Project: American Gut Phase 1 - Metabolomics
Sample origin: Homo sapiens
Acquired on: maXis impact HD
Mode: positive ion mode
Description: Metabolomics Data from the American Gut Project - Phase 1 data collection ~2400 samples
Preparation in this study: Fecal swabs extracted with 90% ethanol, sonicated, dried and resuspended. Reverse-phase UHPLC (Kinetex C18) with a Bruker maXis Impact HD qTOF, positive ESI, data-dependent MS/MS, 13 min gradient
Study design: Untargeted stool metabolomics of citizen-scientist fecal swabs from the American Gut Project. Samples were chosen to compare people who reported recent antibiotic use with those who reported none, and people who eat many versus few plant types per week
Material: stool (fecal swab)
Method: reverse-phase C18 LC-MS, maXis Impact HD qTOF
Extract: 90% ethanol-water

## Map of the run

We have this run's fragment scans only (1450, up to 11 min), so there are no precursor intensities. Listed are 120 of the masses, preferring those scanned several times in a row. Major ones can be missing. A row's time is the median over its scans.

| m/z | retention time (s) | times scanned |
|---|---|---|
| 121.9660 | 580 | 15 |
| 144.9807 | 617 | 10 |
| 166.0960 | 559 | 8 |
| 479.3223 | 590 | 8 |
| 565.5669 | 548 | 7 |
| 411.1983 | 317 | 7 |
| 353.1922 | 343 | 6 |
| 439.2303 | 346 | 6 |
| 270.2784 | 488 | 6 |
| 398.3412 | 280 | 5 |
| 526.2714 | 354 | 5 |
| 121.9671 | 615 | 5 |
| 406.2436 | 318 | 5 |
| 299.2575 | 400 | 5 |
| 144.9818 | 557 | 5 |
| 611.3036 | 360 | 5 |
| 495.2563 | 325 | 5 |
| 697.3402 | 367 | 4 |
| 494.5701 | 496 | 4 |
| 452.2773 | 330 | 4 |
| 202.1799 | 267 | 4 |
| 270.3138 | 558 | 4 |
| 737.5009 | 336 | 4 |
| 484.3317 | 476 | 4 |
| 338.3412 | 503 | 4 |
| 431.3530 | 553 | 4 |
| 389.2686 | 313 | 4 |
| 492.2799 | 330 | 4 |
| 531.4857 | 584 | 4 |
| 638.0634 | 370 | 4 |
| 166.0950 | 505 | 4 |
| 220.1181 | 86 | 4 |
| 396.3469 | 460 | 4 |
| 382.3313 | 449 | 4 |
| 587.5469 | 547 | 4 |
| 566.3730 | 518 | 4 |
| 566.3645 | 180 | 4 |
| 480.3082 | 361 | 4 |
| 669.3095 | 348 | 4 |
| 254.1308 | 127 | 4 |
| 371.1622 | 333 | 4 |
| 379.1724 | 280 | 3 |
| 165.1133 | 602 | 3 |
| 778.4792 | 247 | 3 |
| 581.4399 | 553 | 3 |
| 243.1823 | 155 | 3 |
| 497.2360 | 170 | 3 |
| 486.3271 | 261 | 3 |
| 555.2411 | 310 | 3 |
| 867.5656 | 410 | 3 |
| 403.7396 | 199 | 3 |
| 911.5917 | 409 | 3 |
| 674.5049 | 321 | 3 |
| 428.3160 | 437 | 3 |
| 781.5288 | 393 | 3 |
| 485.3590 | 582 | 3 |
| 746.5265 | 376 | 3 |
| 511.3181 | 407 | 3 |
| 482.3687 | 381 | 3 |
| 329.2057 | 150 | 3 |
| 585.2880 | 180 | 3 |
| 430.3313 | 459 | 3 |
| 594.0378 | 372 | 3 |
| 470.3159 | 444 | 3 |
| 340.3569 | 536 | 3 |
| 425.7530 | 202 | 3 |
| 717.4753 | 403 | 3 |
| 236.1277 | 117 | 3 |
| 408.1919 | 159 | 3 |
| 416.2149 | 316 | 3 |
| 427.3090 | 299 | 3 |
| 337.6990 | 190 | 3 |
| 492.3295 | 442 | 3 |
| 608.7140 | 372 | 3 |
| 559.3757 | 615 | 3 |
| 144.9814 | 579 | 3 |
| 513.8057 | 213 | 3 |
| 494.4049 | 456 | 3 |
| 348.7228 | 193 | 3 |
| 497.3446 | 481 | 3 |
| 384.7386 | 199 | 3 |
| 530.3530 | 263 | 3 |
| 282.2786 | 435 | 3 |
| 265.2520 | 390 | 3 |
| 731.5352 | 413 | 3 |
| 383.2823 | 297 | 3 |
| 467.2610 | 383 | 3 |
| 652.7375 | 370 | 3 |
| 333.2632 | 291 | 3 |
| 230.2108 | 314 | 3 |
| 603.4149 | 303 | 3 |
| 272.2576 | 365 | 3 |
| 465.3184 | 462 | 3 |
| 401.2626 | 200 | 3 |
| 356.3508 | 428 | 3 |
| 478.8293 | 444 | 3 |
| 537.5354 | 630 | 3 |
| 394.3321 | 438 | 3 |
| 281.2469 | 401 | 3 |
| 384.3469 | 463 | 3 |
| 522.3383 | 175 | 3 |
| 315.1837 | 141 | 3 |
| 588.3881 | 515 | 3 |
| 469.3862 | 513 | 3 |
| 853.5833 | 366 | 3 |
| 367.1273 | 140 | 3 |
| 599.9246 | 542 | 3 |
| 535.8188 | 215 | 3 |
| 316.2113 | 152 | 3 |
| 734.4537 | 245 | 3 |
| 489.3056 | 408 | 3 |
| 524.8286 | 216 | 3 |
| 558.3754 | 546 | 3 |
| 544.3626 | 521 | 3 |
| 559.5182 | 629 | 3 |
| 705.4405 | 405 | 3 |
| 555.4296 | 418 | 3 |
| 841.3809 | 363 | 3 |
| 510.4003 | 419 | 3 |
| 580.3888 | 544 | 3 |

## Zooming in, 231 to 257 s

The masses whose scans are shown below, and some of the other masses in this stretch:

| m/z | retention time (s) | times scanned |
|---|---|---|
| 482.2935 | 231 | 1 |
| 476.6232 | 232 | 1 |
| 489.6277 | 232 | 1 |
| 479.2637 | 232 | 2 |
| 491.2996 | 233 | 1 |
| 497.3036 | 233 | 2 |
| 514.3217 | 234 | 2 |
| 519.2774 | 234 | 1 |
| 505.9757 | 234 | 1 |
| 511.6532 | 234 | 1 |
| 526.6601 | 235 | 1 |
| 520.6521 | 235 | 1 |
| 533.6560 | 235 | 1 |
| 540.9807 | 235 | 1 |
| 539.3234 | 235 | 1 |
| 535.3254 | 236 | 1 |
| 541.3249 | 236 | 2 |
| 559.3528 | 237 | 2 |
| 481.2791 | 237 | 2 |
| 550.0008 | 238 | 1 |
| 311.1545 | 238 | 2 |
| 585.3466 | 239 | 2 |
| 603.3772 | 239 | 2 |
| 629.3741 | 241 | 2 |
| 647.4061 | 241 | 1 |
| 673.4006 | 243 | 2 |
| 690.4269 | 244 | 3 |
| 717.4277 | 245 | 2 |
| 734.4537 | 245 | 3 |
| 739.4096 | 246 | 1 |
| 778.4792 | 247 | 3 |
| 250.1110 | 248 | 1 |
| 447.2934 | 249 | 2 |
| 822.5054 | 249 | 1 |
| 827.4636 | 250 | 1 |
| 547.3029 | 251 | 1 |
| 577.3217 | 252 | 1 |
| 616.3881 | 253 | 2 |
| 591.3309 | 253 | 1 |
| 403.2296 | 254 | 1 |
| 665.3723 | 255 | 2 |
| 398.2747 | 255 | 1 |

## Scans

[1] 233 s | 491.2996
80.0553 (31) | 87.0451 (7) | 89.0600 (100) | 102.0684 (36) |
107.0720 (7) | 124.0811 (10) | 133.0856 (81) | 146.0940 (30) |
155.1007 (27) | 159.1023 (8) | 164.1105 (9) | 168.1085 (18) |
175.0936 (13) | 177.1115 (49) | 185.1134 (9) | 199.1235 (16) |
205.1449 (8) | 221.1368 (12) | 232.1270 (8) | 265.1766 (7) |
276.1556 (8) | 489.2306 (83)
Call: Tentative composition C28H43O7+. This ion alone may not settle the call.

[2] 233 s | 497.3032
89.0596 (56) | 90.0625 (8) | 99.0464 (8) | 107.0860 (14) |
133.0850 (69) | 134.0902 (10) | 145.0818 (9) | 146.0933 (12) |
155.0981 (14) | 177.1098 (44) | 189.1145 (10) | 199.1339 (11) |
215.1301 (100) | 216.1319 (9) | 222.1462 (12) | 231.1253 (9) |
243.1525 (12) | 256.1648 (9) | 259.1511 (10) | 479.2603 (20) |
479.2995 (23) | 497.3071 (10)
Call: Low-mass fragments fit 107.0860 C8H11+, 89.0596 C4H9O2+. Often a marker: 89.0596 (polyethylene glycol unit); isomers are possible.

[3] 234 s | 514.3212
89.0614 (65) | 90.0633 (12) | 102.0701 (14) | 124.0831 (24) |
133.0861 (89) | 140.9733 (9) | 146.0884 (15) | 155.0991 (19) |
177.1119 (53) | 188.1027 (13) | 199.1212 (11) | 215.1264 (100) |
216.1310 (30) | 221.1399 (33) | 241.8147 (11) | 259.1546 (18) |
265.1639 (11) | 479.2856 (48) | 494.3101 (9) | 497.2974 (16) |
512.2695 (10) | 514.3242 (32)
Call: Mass differences fit NH3 to 497.2974, H2O + NH3 to 479.2856. Likely formula C23H44O11 ([M+NH4]+, ion C23H48NO11+).

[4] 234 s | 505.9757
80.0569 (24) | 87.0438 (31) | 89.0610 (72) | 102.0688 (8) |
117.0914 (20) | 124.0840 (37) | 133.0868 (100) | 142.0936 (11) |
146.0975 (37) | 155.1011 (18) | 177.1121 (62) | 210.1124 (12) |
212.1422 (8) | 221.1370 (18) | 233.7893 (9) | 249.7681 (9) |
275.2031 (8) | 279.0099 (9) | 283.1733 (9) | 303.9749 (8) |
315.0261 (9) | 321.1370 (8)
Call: Low-mass fragments fit 146.0975 C10H12N+, 133.0868 C6H13O3+, 117.0914 C6H13O2+, 87.0438 C4H7O2+. Often a marker: 133.0868 (polyethylene glycol unit); isomers are possible.

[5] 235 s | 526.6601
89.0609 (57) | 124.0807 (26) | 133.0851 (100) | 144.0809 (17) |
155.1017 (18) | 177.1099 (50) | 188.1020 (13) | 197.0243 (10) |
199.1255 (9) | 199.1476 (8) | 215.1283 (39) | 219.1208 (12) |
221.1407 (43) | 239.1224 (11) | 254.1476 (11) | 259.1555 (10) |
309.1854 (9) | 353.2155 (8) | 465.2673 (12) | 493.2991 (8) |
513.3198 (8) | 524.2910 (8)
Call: Low-mass fragments fit 144.0809 C10H10N+.

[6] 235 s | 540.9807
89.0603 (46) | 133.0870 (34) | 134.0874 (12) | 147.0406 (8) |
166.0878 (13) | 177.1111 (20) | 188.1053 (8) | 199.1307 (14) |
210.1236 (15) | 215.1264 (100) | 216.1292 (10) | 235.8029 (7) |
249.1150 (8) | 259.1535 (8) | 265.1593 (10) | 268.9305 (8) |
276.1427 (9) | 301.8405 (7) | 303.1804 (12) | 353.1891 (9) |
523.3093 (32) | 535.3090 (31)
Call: Low-mass fragments fit 133.0870 C6H13O3+, 89.0603 C4H9O2+. Often a marker: 133.0870 (polyethylene glycol unit), 89.0603 (polyethylene glycol unit); isomers are possible.

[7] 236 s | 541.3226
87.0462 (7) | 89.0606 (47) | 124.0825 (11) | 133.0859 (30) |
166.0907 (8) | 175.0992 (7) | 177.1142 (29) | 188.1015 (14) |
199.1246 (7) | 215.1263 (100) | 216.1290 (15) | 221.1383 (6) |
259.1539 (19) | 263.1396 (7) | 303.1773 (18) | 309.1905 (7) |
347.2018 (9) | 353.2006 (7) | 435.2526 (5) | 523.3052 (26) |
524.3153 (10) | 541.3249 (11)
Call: Ion formula C25H49O12+; adduct and structure open. A better scan would help confirm this.

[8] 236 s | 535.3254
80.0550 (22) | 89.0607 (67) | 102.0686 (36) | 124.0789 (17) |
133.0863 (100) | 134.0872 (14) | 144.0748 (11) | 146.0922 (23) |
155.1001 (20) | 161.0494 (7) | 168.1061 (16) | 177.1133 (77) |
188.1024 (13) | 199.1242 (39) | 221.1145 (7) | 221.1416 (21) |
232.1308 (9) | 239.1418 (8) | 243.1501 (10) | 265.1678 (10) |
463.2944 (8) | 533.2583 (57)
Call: Likely formula C30H46O8 ([M+H]+, ion C30H47O8+).

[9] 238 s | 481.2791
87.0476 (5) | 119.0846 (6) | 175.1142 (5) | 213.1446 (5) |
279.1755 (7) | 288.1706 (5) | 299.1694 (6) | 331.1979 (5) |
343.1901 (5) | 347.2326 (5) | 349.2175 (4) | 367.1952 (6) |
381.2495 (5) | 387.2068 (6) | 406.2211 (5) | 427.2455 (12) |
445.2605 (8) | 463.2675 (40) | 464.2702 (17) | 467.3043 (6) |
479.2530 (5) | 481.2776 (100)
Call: Mass differences fit H2O to 463.2675, 2 H2O to 445.2605.

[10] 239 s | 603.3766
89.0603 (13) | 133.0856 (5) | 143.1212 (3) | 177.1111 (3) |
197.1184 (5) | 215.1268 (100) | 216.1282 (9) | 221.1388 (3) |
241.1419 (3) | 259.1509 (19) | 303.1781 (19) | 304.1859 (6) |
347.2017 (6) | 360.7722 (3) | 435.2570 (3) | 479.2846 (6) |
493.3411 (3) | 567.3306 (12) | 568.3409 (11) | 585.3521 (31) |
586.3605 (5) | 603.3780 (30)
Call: Mass differences fit H2O + NH3 to 568.3409. Low-mass fragments fit 89.0603 C4H9O2+.

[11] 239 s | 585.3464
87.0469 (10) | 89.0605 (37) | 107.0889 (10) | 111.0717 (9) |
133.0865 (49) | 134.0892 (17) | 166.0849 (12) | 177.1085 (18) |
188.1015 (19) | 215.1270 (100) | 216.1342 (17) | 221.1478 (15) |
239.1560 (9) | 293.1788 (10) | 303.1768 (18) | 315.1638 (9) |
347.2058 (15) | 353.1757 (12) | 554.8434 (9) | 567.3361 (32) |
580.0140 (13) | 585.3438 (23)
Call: Mass differences fit H2O to 567.3361. Likely formula C27H52O13 ([M+H]+, ion C27H53O13+). A better scan would help confirm this.
Chance of each structure for C27H52O13 [M+H]+:
  0.30 C#CCOCCOCCOCCOCCOCCOCCOCCOCCOCCOCCOCCOCCO
  0.70 none of these

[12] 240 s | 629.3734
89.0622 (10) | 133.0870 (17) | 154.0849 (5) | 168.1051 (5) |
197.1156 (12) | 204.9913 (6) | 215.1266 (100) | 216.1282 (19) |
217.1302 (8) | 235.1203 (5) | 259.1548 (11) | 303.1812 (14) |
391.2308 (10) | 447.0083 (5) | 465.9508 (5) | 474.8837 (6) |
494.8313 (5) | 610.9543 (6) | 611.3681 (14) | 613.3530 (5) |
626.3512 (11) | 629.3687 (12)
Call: Tentative composition C29H57O14+. A better scan would help confirm this.

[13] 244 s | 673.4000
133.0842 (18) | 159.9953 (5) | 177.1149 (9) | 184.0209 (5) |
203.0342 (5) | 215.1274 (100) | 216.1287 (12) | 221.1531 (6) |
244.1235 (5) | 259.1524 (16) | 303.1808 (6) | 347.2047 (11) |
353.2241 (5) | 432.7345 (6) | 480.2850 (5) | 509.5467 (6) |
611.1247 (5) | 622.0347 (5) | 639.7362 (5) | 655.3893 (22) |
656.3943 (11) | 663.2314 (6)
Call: Mass differences fit H2O to 655.3893. Tentative composition C31H61O15+. A better scan would help confirm this.

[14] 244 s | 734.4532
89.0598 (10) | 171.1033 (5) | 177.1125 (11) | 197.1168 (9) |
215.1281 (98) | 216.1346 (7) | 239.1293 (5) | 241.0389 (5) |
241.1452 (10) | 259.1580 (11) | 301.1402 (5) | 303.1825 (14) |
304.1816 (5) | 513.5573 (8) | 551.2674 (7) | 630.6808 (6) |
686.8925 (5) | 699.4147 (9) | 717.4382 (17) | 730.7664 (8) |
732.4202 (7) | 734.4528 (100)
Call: Likely formula C33H64O16 ([M+NH4]+, ion C33H68NO16+). A better scan would help confirm this.
Chance of each structure for C33H64O16 [M+NH4]+:
  0.16 O=C(O)CCCCCCCC(=O)OCCOCCOCCOCCOCCOCCOCCOCCOCCOCCOCCOCCO (in silico)
  0.84 none of these

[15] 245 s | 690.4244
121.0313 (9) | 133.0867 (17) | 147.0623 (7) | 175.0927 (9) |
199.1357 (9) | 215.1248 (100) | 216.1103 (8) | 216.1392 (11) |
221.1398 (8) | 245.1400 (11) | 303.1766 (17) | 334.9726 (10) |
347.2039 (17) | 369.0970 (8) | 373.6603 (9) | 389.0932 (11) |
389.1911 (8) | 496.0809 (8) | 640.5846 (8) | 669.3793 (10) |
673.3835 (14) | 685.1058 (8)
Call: Ion formula C31H64NO15+; adduct and structure open. A better scan would help confirm this.

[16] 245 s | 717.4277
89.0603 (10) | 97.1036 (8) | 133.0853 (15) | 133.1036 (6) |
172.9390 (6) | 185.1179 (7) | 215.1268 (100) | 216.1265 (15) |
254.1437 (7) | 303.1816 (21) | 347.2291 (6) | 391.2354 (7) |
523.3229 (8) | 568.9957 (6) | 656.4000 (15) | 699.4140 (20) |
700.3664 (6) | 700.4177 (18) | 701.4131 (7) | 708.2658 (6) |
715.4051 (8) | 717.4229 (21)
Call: Comes out with scan 14, and the two masses fit one molecule, C33H64O16, as [M+NH4]+ there and [M+H]+ here. So this ion is probably C33H65O16+.
Chance of each structure for C33H64O16 [M+H]+:
  0.17 O=C(O)CCCCCCCC(=O)OCCOCCOCCOCCOCCOCCOCCOCCOCCOCCOCCOCCO (in silico)
  0.83 none of these

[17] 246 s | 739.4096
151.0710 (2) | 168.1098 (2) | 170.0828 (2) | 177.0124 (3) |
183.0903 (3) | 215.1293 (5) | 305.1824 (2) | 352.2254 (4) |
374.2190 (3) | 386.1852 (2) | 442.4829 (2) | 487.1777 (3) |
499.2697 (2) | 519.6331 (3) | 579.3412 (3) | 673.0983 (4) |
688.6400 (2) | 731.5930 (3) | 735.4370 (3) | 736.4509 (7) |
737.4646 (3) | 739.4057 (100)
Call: Comes out with scan 14, and together they fit one molecule, C33H64O16, as [M+NH4]+ there and [M+Na]+ here. So this ion is probably C33H64NaO16+.

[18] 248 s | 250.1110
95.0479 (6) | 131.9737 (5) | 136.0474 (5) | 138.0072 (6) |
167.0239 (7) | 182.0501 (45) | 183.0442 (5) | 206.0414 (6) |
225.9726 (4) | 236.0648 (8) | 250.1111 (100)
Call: Tentative composition C11H16N5S+. A better scan would help confirm this.
Chance of each structure for C11H15N5S [M+H]+:
  0.27 N-(3-methylbut-2-enyl)-2-methylsulfanyl-7H-purin-6-amine, CSc1nc(NCC=C(C)C)c2[nH]cnc2n1
  0.73 none of these

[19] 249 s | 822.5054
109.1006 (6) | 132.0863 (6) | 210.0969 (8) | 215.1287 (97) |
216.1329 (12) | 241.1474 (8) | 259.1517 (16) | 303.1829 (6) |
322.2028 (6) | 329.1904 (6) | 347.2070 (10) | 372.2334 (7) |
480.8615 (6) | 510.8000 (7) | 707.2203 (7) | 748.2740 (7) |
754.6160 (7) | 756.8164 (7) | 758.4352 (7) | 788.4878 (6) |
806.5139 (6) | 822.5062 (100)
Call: Likely formula C37H72O18 ([M+NH4]+, ion C37H76NO18+). A better scan would help confirm this.
Chance of each structure for C37H72O18 [M+NH4]+:
  0.14 O=C(O)CCCCCCCC(=O)OCCOCCOCCOCCOCCOCCOCCOCCOCCOCCOCCOCCOCCOCCO (in silico)
  0.86 none of these

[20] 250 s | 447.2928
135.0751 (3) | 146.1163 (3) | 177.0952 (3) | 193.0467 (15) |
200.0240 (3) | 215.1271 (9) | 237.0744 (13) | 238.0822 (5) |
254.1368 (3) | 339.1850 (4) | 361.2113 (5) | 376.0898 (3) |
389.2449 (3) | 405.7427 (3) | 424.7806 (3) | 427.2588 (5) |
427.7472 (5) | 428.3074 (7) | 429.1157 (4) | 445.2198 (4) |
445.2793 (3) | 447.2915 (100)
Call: Tentative composition C21H44NaO8+. This ion alone may not settle the call.

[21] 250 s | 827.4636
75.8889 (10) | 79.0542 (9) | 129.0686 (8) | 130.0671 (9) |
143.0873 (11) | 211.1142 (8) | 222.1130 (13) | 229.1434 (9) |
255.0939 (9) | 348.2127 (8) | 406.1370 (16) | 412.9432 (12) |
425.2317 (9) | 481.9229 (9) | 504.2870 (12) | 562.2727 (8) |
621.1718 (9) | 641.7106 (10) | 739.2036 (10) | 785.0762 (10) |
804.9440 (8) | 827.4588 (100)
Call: Comes out with scan 19, and together they fit one molecule, C37H72O18, as [M+NH4]+ there and [M+Na]+ here. The ion is then C37H72NaO18+.

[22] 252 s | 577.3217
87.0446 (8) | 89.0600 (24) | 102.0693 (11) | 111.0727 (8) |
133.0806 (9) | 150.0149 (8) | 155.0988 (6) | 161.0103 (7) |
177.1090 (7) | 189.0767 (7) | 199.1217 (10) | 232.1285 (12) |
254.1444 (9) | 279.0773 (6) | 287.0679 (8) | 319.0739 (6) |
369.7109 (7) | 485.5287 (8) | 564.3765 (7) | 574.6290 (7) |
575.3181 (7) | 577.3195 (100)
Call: Tentative composition C28H49O12+. A better scan would help confirm this.

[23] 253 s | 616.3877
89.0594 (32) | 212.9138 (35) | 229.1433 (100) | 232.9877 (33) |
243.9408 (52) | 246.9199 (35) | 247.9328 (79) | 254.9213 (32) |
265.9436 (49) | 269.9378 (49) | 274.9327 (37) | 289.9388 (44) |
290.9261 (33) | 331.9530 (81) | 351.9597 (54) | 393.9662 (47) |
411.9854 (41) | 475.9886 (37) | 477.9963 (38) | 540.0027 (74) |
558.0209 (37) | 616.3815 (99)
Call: Low-mass fragments fit 89.0594 C4H9O2+. Often a marker: 89.0594 (polyethylene glycol unit); isomers are possible.

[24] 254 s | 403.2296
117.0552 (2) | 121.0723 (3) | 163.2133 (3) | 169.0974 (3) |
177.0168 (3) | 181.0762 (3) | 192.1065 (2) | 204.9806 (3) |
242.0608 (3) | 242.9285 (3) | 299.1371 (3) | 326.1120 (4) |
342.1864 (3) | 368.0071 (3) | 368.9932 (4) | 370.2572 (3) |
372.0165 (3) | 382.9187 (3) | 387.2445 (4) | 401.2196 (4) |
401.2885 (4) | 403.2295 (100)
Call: Tentative composition C24H35O3S+. A better scan would help confirm this.

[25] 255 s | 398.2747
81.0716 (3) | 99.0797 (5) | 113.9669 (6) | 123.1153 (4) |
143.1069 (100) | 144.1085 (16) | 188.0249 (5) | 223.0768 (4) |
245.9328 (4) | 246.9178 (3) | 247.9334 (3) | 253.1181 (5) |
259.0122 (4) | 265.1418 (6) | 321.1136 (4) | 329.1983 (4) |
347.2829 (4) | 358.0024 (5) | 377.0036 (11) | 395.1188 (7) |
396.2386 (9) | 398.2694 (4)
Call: Tentative composition C18H40NO8+. A better scan would help confirm this.
Chance of each structure for C18H36O8 [M+NH4]+:
  0.07 CC(=O)CCCCOCCOCCOCCOCCOCCOCCO
  0.03 CCCCCC(=O)OCCOCCOCCOCCOCCOCCO
  0.90 none of these

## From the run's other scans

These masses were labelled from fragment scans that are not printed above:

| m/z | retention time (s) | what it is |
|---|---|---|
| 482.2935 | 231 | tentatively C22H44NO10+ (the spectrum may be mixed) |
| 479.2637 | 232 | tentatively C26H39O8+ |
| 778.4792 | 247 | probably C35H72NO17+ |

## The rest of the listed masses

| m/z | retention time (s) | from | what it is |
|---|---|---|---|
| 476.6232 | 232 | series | probably a PEG-type polymer or detergent, in a series with steps of C2H4O |
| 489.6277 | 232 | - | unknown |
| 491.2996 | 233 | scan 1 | tentatively C28H43O7+, in a PEG-type series, so probably a contaminant |
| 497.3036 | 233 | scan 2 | unknown |
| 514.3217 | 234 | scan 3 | probably C23H44O11 [M+NH4]+ |
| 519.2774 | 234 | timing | probably [M+Na]+ of the molecule that gives 514.3217 (C23H44O11) |
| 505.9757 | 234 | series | probably a PEG-type polymer or detergent, in a series with steps of C2H4O |
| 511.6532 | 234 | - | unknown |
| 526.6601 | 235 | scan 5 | unknown |
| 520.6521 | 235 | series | probably a PEG-type polymer or detergent, in a series with steps of C2H4O |
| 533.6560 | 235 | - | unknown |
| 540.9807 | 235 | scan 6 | unknown |
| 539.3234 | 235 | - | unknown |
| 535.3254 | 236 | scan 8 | probably C30H46O8 [M+H]+, in a PEG-type series, so probably a contaminant |
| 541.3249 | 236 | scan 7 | probably C25H49O12+ |
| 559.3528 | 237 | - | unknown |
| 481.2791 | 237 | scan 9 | unknown |
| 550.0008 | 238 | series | probably a PEG-type polymer or detergent, in a series with steps of C2H4O |
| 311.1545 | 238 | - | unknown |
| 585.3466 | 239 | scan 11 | probably C27H52O13 [M+H]+ |
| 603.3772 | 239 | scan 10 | unknown |
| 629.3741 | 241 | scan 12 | tentatively C29H57O14+ |
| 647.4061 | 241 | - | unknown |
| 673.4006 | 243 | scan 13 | tentatively C31H61O15+ |
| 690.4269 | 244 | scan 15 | probably C31H64NO15+ |
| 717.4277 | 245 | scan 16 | probably C33H64O16 [M+H]+ |
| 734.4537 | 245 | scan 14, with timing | probably [M+NH4]+ of the molecule that gives 717.4277 (C33H64O16) |
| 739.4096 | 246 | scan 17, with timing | probably [M+Na]+ of the molecule that gives 717.4277 (C33H64O16) |
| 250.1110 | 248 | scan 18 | tentatively C11H16N5S+ |
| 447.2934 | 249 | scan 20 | tentatively C21H44NaO8+ |
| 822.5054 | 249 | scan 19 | probably C37H72O18 [M+NH4]+ |
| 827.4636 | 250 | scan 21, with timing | probably [M+Na]+ of the molecule that gives 822.5054 (C37H72O18) |
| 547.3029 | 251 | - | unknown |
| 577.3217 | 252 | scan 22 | tentatively C28H49O12+ |
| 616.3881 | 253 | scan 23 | unknown |
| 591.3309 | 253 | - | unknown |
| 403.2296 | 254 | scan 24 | tentatively C24H35O3S+ |
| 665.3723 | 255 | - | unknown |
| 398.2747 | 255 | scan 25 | tentatively C18H40NO8+, in a PEG-type series, so probably a contaminant |

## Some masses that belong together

- At 234 s, 2 masses probably come from one molecule, C23H44O11: 514.3217 [M+NH4]+ and 519.2774 [M+Na]+.
- At 245 s, 3 masses probably come from one molecule, C33H64O16: 717.4277 [M+H]+, 739.4096 [M+Na]+ and 734.4537 [M+NH4]+.
- At 249 s, 2 masses probably come from one molecule, C37H72O18: 822.5054 [M+NH4]+ and 827.4636 [M+Na]+.